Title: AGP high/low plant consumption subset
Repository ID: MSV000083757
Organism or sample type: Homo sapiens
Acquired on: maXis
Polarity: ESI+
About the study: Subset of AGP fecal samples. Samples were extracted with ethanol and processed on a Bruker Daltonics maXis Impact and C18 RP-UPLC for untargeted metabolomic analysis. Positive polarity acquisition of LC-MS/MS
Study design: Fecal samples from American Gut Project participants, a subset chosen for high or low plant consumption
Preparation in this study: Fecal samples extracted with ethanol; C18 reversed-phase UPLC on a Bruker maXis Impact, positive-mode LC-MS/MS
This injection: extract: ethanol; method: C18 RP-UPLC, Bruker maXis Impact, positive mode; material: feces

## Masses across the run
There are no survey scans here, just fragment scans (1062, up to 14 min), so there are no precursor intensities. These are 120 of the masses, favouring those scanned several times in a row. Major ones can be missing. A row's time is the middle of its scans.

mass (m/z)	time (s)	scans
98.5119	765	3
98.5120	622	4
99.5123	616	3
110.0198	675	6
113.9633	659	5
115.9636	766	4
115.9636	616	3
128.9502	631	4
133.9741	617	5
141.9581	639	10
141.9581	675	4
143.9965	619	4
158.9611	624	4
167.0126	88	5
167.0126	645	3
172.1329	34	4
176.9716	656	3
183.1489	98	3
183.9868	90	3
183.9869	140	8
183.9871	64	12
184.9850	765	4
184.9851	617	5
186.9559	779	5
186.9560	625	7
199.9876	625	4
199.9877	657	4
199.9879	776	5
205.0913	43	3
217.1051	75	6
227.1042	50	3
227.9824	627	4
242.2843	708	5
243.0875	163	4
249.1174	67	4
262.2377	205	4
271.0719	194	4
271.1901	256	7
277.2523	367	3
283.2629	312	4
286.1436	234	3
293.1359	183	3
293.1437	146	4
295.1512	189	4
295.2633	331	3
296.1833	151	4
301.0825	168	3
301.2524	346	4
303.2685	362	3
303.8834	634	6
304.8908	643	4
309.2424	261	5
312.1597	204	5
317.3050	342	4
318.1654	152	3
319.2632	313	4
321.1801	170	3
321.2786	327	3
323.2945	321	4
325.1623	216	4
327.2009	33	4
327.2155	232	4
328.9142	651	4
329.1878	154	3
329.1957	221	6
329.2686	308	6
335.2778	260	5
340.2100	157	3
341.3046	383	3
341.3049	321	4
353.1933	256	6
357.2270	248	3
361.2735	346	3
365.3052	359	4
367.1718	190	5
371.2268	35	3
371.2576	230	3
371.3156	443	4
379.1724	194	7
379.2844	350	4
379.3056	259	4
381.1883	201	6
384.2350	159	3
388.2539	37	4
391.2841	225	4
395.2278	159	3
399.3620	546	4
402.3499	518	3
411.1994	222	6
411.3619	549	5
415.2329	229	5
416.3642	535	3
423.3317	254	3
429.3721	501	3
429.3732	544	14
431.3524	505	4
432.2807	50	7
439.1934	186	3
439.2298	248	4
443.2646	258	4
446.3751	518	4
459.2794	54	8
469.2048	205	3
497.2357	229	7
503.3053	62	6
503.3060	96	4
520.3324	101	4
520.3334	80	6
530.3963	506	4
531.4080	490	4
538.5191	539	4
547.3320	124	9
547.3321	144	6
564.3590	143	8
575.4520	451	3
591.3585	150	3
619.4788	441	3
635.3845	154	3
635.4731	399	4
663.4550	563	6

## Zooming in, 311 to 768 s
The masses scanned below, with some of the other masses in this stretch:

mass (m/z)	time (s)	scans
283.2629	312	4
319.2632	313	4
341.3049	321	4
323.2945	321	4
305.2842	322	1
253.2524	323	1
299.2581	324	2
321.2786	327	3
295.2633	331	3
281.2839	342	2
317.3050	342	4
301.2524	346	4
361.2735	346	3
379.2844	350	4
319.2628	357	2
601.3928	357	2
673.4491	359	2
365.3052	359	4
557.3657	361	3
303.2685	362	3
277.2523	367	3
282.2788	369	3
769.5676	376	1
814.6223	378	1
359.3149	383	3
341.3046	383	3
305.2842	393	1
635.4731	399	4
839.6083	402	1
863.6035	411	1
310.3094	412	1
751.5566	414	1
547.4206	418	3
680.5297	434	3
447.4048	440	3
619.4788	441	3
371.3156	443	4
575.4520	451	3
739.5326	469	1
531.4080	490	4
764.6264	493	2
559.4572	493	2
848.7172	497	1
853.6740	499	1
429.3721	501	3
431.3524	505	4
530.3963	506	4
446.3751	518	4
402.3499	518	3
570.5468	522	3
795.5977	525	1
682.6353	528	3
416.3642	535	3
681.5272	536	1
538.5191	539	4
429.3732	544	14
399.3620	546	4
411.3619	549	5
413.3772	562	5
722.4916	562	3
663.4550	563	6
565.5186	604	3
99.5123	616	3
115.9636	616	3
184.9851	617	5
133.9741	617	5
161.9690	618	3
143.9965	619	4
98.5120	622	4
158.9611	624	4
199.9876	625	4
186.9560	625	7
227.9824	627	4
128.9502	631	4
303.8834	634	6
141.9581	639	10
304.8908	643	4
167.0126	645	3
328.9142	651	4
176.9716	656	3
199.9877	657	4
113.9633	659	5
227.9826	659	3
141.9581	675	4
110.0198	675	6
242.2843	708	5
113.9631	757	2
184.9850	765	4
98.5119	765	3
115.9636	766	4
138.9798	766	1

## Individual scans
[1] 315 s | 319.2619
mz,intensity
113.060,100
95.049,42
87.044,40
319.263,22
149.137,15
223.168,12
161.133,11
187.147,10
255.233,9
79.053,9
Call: Tentative composition C21H35O2+.
Structure candidates for C21H34O2 [M+H]+, most likely first:
- 3alpha-hydroxy-5alpha-pregnan-20-one, CC(=O)C1CCC2C3CCC4CC(O)CCC4(C)C3CCC12C 25%
- 5alpha-pregnan-20beta-ol-3-one, CC(O)C1CCC2C3CCC4CC(=O)CCC4(C)C3CCC12C 5%
- something else 70%
Annotated peaks:
- 87.044: C4H7O2+
- 95.049: C6H7O+
- 113.060: C6H9O2+
- 161.133: C12H17+ (C9H18O2 lost)
- 187.147: C14H19+ (C7H16O2 lost)
- 223.168: C14H23O2+ (C7H12 lost)
- 319.263: precursor

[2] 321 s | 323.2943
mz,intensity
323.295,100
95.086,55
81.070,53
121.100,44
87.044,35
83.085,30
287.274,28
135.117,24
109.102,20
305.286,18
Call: Composition C21H39O2+; not identified further.
Annotated peaks:
- 81.070: C6H9+
- 83.085: C6H11+
- 87.044: C4H7O2+
- 95.086: C7H11+
- 121.100: C9H13+
- 135.117: C10H15+ (C11H24O2 lost)
- 287.274: C21H35+ (2 H2O lost)
- 323.295: precursor

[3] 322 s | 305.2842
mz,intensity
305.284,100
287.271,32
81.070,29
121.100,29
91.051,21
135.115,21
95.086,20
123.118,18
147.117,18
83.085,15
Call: Tentative composition C21H37O+. This ion alone may not settle the call.

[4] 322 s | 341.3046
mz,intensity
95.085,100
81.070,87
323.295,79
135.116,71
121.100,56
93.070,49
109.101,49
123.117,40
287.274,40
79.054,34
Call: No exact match. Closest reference: heptadeca-6,16-diene-1,2,4-triol, C=CCCCCCCCCC=CCC(O)CC(O)CO ([M+H]+ 285.2424), shifted by +56.0626 (+C4H8). (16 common, 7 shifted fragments) That gives C21H40O3 ([M+H]+). The scaffold is a hypothesis.
Annotated peaks:
- 79.054: C6H7+
- 81.070: C6H9+
- 93.070: C7H9+
- 95.085: C7H11+
- 109.101: C8H13+
- 121.100: C9H13+
- 135.116: C10H15+
- 287.274: C21H35+ (3 H2O lost)
- 323.295: C21H39O2+ (H2O lost)

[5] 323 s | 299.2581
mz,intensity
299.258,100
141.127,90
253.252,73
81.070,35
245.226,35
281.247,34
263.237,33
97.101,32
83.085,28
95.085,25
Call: Composition C18H35O3+; not identified further. Likely class: Fatty Acyls.
Annotated peaks:
- 81.070: C6H9+
- 83.085: C6H11+
- 95.085: C7H11+
- 97.101: C7H13+
- 141.127: C9H17O+ (C9H18O2 lost)
- 245.226: C18H29+ (3 H2O lost)
- 253.252: C17H33O+ (CH2O2 lost)
- 263.237: C18H31O+ (2 H2O lost)
- 281.247: C18H33O2+ (H2O lost)
- 299.258: precursor

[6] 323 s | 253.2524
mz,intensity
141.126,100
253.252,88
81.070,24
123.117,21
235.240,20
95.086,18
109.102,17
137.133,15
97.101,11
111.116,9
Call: Composition C17H33O+; not identified further. Possibly formed in the source.
Annotated peaks:
- 81.070: C6H9+ (C11H24O lost)
- 95.086: C7H11+ (C10H22O lost)
- 97.101: C7H13+ (C10H20O lost)
- 109.102: C8H13+ (C9H20O lost)
- 111.116: C8H15+ (C9H18O lost)
- 123.117: C9H15+ (C8H18O lost)
- 137.133: C10H17+ (C7H16O lost)
- 141.126: C9H17O+ (C8H16 lost)
- 253.252: precursor

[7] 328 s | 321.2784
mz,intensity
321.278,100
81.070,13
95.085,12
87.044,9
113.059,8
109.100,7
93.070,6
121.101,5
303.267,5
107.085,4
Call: Composition C21H37O2+; not identified further.
Annotated peaks:
- 81.070: C6H9+
- 87.044: C4H7O2+
- 93.070: C7H9+
- 95.085: C7H11+
- 107.085: C8H11+
- 109.100: C8H13+
- 113.059: C6H9O2+
- 121.101: C9H13+
- 303.267: C21H35O+ (H2O lost)
- 321.278: precursor

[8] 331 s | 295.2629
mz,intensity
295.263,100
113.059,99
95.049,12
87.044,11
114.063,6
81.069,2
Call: Composition C19H35O2+; not identified further.
Annotated peaks:
- 87.044: C4H7O2+
- 95.049: C6H7O+
- 113.059: C6H9O2+ (C13H26 lost)
- 295.263: precursor

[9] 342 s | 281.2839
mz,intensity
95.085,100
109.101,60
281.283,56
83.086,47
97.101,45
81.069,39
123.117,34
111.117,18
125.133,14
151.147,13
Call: Composition C19H37O+; not identified further.
Annotated peaks:
- 83.086: C6H11+ (C13H26O lost)
- 95.085: C7H11+ (C12H26O lost)
- 97.101: C7H13+ (C12H24O lost)
- 109.101: C8H13+ (C11H24O lost)
- 111.117: C8H15+ (C11H22O lost)
- 123.117: C9H15+ (C10H22O lost)
- 125.133: C9H17+ (C10H20O lost)
- 151.147: C11H19+ (C8H18O lost)
- 281.283: precursor

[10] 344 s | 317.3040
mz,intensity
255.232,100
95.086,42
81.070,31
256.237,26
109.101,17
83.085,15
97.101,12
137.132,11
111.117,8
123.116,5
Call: Ion C19H41O3+, likely [M+H]+ of C19H40O3; structure open. Likely class: Fatty Acyls.
Annotated peaks:
- 81.070: C6H9+
- 83.085: C6H11+
- 95.086: C7H11+
- 97.101: C7H13+
- 109.101: C8H13+
- 111.117: C8H15+
- 123.116: C9H15+
- 137.132: C10H17+
- 255.232: C16H31O2+

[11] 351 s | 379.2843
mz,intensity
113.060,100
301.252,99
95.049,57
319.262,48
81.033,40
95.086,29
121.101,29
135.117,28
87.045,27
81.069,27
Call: [M+H]+ of C23H38O4; a weak lead is Persenone A, CCCCCC=CCC=CCCCCCC=CC(=O)CC(O)COC(C)=O or something close to it.
Annotated peaks:
- 81.033: C5H5O+
- 81.069: C6H9+
- 87.045: C4H7O2+
- 95.049: C6H7O+
- 95.086: C7H11+
- 113.060: C6H9O2+
- 121.101: C9H13+
- 135.117: C10H15+
- 301.252: C21H33O+ (C2H6O3 lost)
- 319.262: C21H35O2+ (C2H4O2 lost)

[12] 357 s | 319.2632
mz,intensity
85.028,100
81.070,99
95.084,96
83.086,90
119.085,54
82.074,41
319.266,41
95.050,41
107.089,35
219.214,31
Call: Composition C21H35O2+; not identified further. A better scan would help confirm this.

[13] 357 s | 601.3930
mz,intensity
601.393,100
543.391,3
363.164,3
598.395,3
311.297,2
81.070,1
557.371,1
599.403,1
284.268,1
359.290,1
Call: Composition C30H58NaO10+; not identified further. A better scan would help confirm this.

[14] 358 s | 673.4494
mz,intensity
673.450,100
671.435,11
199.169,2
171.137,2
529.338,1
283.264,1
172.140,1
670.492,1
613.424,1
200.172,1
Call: Ion C34H66NaO11+, likely [M+Na]+ of C34H66O11; structure open.

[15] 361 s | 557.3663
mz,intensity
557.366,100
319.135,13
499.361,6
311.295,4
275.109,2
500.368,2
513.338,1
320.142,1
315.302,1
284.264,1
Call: [M+Na]+ of C28H54O9; probably CCCCCCCCCCCCCCCC(=O)OCCOCCOCCOCCOCCOCC(=O)O or a near isomer. Likely class: Carboxylic acids and derivatives.
Annotated peaks:
- 275.109: C10H20NaO7+
- 311.295: C20H39O2+
- 319.135: C12H24NaO8+
- 513.338: C26H50NaO8+ (C2H4O lost)

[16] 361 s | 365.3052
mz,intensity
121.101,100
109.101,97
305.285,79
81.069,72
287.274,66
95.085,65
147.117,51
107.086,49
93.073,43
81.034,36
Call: Composition C23H41O3+; not identified further. A better scan would help confirm this.
Annotated peaks:
- 81.034: C5H5O+
- 81.069: C6H9+
- 95.085: C7H11+
- 107.086: C8H11+
- 109.101: C8H13+
- 121.101: C9H13+
- 147.117: C11H15+

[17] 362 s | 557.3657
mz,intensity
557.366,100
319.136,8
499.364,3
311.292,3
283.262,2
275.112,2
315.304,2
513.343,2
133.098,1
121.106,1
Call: Tentative composition C28H54NaO9+.
Annotated peaks:
- 275.112: C12H19O7+
- 283.262: C18H35O2+
- 319.136: C12H24NaO8+

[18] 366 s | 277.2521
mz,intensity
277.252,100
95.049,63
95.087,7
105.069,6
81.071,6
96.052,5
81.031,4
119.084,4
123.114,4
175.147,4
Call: Ion C19H33O+, likely [M+H]+ of C19H32O; structure open. A better scan would help confirm this.
Structure candidates for C19H32O [M+H]+, most likely first:
- 3-tridecylphenol, CCCCCCCCCCCCCc1cccc(O)c1 34%
- 2-[(E)-pentadec-1-enyl]furan, CCCCCCCCCCCCCC=Cc1ccco1 9%
- something else 57%
Annotated peaks:
- 81.071: C6H9+ (C13H24O lost)
- 95.049: C6H7O+ (C13H26 lost)
- 105.069: C8H9+ (C11H24O lost)
- 175.147: C13H19+ (C6H14O lost)
- 277.252: precursor

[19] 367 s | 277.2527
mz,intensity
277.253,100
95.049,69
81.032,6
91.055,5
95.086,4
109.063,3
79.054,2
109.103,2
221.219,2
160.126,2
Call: Ion C19H33O+, likely [M+H]+ of C19H32O; structure open. A better scan would help confirm this.
Structure candidates for C19H32O [M+H]+, most likely first:
- 3-tridecylphenol, CCCCCCCCCCCCCc1cccc(O)c1 30%
- 2-[(E)-pentadec-1-enyl]furan, CCCCCCCCCCCCCC=Cc1ccco1 8%
- something else 62%
Annotated peaks:
- 81.032: C5H5O+ (C14H28 lost)
- 95.049: C6H7O+ (C13H26 lost)
- 95.086: C7H11+ (C12H22O lost)
- 277.253: precursor

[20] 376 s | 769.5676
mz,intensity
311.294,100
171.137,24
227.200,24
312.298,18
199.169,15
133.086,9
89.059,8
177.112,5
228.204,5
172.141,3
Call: Tentative composition C40H81O13+.
Annotated peaks:
- 89.059: C4H9O2+
- 133.086: C6H13O3+
- 171.137: C10H19O2+
- 177.112: C8H17O4+
- 199.169: C12H23O2+
- 227.200: C14H27O2+
- 311.294: C20H39O2+

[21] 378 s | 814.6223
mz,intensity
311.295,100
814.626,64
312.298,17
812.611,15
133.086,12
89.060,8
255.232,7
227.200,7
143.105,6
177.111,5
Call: Low-mass fragments fit 133.086 C6H13O3+, 89.060 C4H9O2+.

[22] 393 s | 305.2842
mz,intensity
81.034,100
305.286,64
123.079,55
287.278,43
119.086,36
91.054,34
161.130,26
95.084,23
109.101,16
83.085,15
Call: Low-mass fragments fit 119.086 C9H11+, 109.101 C8H13+, 91.054 C7H7+, 83.085 C6H11+.

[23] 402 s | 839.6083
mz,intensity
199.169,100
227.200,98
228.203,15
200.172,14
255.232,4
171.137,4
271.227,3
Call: [M+H]+ of C44H86O14; probably CCCCCCCCCCCC(=O)OCCOCCOCCOCCOCCOCCOCCOCCOCCOCCOCCOC(=O)CCCCCCCCC or a near isomer.
Annotated peaks:
- 171.137: C10H19O2+
- 199.169: C12H23O2+
- 227.200: C14H27O2+
- 255.232: C16H31O2+

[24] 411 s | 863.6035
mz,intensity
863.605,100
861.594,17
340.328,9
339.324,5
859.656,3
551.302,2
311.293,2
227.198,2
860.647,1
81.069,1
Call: No annotation.

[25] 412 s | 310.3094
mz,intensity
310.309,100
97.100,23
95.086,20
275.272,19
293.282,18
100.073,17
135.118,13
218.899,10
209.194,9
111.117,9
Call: Composition C20H40NO+; not identified further.

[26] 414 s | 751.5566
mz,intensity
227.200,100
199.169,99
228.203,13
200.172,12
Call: Formula candidates: C40H79O12+ 0.50; C51H76O2P+ 0.10. Top candidate: [M+H]+ of C40H78O12. Assuming C40H79O12+: assigned ions: 227.200 C14H27O2+, 199.169 C12H23O2+.

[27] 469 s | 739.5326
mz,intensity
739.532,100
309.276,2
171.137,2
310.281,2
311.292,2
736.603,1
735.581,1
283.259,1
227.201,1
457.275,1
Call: Low-mass fragments fit 171.137 C10H19O2+.

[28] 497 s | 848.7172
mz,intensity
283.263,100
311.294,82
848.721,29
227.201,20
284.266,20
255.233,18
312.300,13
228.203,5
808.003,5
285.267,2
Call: [M+NH4]+ of C48H94O10; a weak lead is CCCCCCCCCCCCCCCCCC(=O)OCCOCCOCCOCCOCCOCCOCCOC(=O)CCCCCCCCCCCCCCC or something close to it. Likely class: Glycerolipids.
Structure candidates for C48H94O10 [M+NH4]+, most likely first:
- CCCCCCCCCCCCCCCCCC(=O)OCCOCCOCCOCCOCCOCCOCCOC(=O)CCCCCCCCCCCCCCC 43%
- something else 57%
Annotated peaks:
- 227.201: C14H27O2+
- 283.263: C18H35O2+
- 311.294: C20H39O2+
- 848.721: precursor

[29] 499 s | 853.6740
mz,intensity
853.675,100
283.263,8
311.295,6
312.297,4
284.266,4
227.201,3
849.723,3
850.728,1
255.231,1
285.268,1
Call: Appears at about the same time as scan 28, and together they fit one molecule, C48H94O10, as [M+NH4]+ there and [M+Na]+ here. [M+Na]+ of C48H94O10; probably CCCCCCCCCCCCCCCCCC(=O)OCCOCCOCCOCCOCCOCCOCCOC(=O)CCCCCCCCCCCCCCC or a near isomer. This ion alone may not settle the call.
Annotated peaks:
- 227.201: C14H27O2+
- 255.231: C16H31O2+
- 283.263: C18H35O2+
- 311.295: C20H39O2+
- 853.675: precursor

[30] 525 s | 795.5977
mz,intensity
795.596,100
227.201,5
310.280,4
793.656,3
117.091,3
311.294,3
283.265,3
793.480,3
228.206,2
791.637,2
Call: Low-mass fragments fit 117.091 C6H13O2+.

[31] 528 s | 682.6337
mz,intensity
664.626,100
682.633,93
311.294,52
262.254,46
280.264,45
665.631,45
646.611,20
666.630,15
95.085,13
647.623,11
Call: Composition C42H84NO5+; not identified further. Likely class: Sphingolipids.
Annotated peaks:
- 95.085: C7H11+
- 280.264: C18H34NO+
- 311.294: C20H39O2+
- 646.611: C42H80NO3+ (2 H2O lost)
- 682.633: precursor

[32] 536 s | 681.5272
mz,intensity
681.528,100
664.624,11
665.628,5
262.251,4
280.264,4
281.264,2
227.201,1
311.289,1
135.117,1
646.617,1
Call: Low-mass fragments fit 135.117 C10H15+.

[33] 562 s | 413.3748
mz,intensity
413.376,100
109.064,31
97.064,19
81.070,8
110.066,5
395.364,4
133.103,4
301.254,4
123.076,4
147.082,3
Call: Formula candidates: C24H49N2O3+ 0.68. Top candidate: [M+H]+ of C24H48N2O3. Assuming C24H49N2O3+: peaks explained: 395.364 C24H47N2O2+, 123.076 C3H11N2O3+, 109.064 C7H9O+, 97.064 C6H9O+, 81.070 C6H9+. Mass differences fit H2O to 395.364.

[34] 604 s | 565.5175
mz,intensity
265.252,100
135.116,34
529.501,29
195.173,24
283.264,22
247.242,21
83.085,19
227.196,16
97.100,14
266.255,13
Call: Composition C36H69O4+; not identified further. Likely class: Fatty Acyls. A better scan would help confirm this.
Annotated peaks:
- 83.085: C6H11+
- 97.100: C7H13+
- 135.116: C10H15+
- 195.173: C13H23O+
- 247.242: C18H31+
- 265.252: C18H33O+
- 283.264: C18H35O2+

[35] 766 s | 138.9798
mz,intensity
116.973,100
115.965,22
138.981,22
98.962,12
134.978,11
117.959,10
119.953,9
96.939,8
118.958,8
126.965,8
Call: Likely inorganic or metal-containing ion.

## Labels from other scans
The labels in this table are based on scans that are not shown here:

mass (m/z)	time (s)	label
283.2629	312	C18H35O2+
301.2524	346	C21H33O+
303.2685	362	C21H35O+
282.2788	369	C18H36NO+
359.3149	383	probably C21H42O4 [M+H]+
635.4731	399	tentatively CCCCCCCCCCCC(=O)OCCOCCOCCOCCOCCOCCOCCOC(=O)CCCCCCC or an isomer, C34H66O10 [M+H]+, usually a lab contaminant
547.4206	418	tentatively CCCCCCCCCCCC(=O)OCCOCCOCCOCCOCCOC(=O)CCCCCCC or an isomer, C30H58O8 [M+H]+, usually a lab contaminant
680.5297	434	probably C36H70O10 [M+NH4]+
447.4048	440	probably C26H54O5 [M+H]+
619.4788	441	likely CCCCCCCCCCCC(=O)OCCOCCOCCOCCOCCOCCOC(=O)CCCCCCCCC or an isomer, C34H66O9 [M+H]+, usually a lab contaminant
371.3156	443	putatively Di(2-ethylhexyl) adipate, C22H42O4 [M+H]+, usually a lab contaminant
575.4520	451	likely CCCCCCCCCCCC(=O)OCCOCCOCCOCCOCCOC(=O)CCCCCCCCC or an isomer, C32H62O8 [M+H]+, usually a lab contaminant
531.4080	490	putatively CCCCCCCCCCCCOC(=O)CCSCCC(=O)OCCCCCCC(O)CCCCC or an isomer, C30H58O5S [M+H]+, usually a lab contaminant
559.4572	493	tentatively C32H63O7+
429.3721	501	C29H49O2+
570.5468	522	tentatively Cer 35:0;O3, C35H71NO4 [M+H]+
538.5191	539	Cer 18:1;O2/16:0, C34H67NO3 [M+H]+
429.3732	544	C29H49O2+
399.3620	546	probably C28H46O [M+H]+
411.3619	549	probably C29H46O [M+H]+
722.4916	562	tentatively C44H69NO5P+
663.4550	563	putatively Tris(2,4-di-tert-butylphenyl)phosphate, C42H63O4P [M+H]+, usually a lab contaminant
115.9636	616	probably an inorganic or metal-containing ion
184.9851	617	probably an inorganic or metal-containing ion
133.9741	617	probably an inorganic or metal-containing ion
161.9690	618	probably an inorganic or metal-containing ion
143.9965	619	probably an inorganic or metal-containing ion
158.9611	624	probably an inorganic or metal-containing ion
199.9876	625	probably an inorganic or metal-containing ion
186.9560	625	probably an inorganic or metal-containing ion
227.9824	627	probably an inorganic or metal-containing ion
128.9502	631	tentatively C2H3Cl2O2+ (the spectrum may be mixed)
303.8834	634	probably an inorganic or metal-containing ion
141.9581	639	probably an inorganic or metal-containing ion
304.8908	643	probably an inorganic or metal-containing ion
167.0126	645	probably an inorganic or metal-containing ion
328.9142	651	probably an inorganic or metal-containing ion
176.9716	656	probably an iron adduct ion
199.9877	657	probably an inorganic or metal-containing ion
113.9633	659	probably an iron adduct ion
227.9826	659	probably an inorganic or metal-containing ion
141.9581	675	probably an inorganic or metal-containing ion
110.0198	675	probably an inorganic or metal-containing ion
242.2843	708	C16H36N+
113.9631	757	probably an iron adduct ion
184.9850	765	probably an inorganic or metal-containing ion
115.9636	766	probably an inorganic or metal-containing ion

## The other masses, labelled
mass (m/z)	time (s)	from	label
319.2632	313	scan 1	tentatively C21H35O2+
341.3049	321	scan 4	probably C21H40O3 [M+H]+
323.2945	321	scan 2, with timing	probably [M+H-H2O]+ of the molecule that gives 341.3049 (C21H40O3)
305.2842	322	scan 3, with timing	probably [M+H-2H2O]+ of the molecule that gives 341.3049 (C21H40O3)
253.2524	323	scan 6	probably C17H33O+
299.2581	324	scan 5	C18H35O3+
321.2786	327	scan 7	C21H37O2+
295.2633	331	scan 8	C19H35O2+
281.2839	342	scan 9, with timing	probably [M+H-2H2O]+ of the molecule that gives 317.3050 (C19H40O3)
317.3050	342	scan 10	probably C19H40O3 [M+H]+
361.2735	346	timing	probably [M+H-H2O]+ of the molecule that gives 379.2844 (tentatively Persenone A or an isomer)
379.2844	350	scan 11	tentatively Persenone A or an isomer, C23H38O4 [M+H]+
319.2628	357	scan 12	probably C21H35O2+
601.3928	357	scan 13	probably C30H58NaO10+
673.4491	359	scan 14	probably C34H66O11 [M+Na]+
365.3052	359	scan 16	probably C23H41O3+
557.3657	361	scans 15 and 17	likely CCCCCCCCCCCCCCCC(=O)OCCOCCOCCOCCOCCOCC(=O)O or an isomer, C28H54O9 [M+Na]+, usually a lab contaminant
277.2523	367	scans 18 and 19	probably C19H32O [M+H]+
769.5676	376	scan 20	tentatively C40H81O13+
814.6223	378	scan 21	unknown
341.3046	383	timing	probably [M+H-H2O]+ of the molecule that gives 359.3149 (C21H42O4)
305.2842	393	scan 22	unknown
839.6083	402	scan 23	likely CCCCCCCCCCCC(=O)OCCOCCOCCOCCOCCOCCOCCOCCOCCOCCOCCOC(=O)CCCCCCCCC or an isomer, C44H86O14 [M+H]+, usually a lab contaminant
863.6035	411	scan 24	unknown
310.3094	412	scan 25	probably C20H40NO+
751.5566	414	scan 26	unknown
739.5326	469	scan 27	unknown
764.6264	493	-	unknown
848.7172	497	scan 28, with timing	probably [M+NH4]+ of the molecule that gives 853.6740 (C48H94O10), usually a lab contaminant
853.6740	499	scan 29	likely CCCCCCCCCCCCCCCCCC(=O)OCCOCCOCCOCCOCCOCCOCCOC(=O)CCCCCCCCCCCCCCC or an isomer, C48H94O10 [M+Na]+, usually a lab contaminant
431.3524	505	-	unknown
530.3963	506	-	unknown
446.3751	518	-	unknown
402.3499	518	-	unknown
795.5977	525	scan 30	unknown
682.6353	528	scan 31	C42H84NO5+
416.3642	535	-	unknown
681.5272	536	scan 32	unknown
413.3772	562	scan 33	unknown
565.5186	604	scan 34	probably C36H69O4+
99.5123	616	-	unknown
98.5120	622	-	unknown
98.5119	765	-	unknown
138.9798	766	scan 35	probably an inorganic or metal-containing ion

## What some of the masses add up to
- At 321 s, 3 masses probably come from one molecule, C21H40O3: 341.3049 [M+H]+, 323.2945 [M+H-H2O]+ and 305.2842 [M+H-2H2O]+.
- At 342 s, 2 masses probably come from one molecule, C19H40O3: 317.3050 [M+H]+ and 281.2839 [M+H-2H2O]+.
- At 350 s, 2 masses probably come from one molecule, tentatively Persenone A or an isomer (C23H38O4): 379.2844 [M+H]+ and 361.2735 [M+H-H2O]+.
- At 383 s, 2 masses probably come from one molecule, C21H42O4: 359.3149 [M+H]+ and 341.3046 [M+H-H2O]+.
- At 499 s, 2 masses probably come from one molecule, likely CCCCCCCCCCCCCCCCCC(=O)OCCOCCOCCOCCOCCOCCOCCOC(=O)CCCCCCCCCCCCCCC or an isomer (C48H94O10), usually a lab contaminant: 853.6740 [M+Na]+ and 848.7172 [M+NH4]+.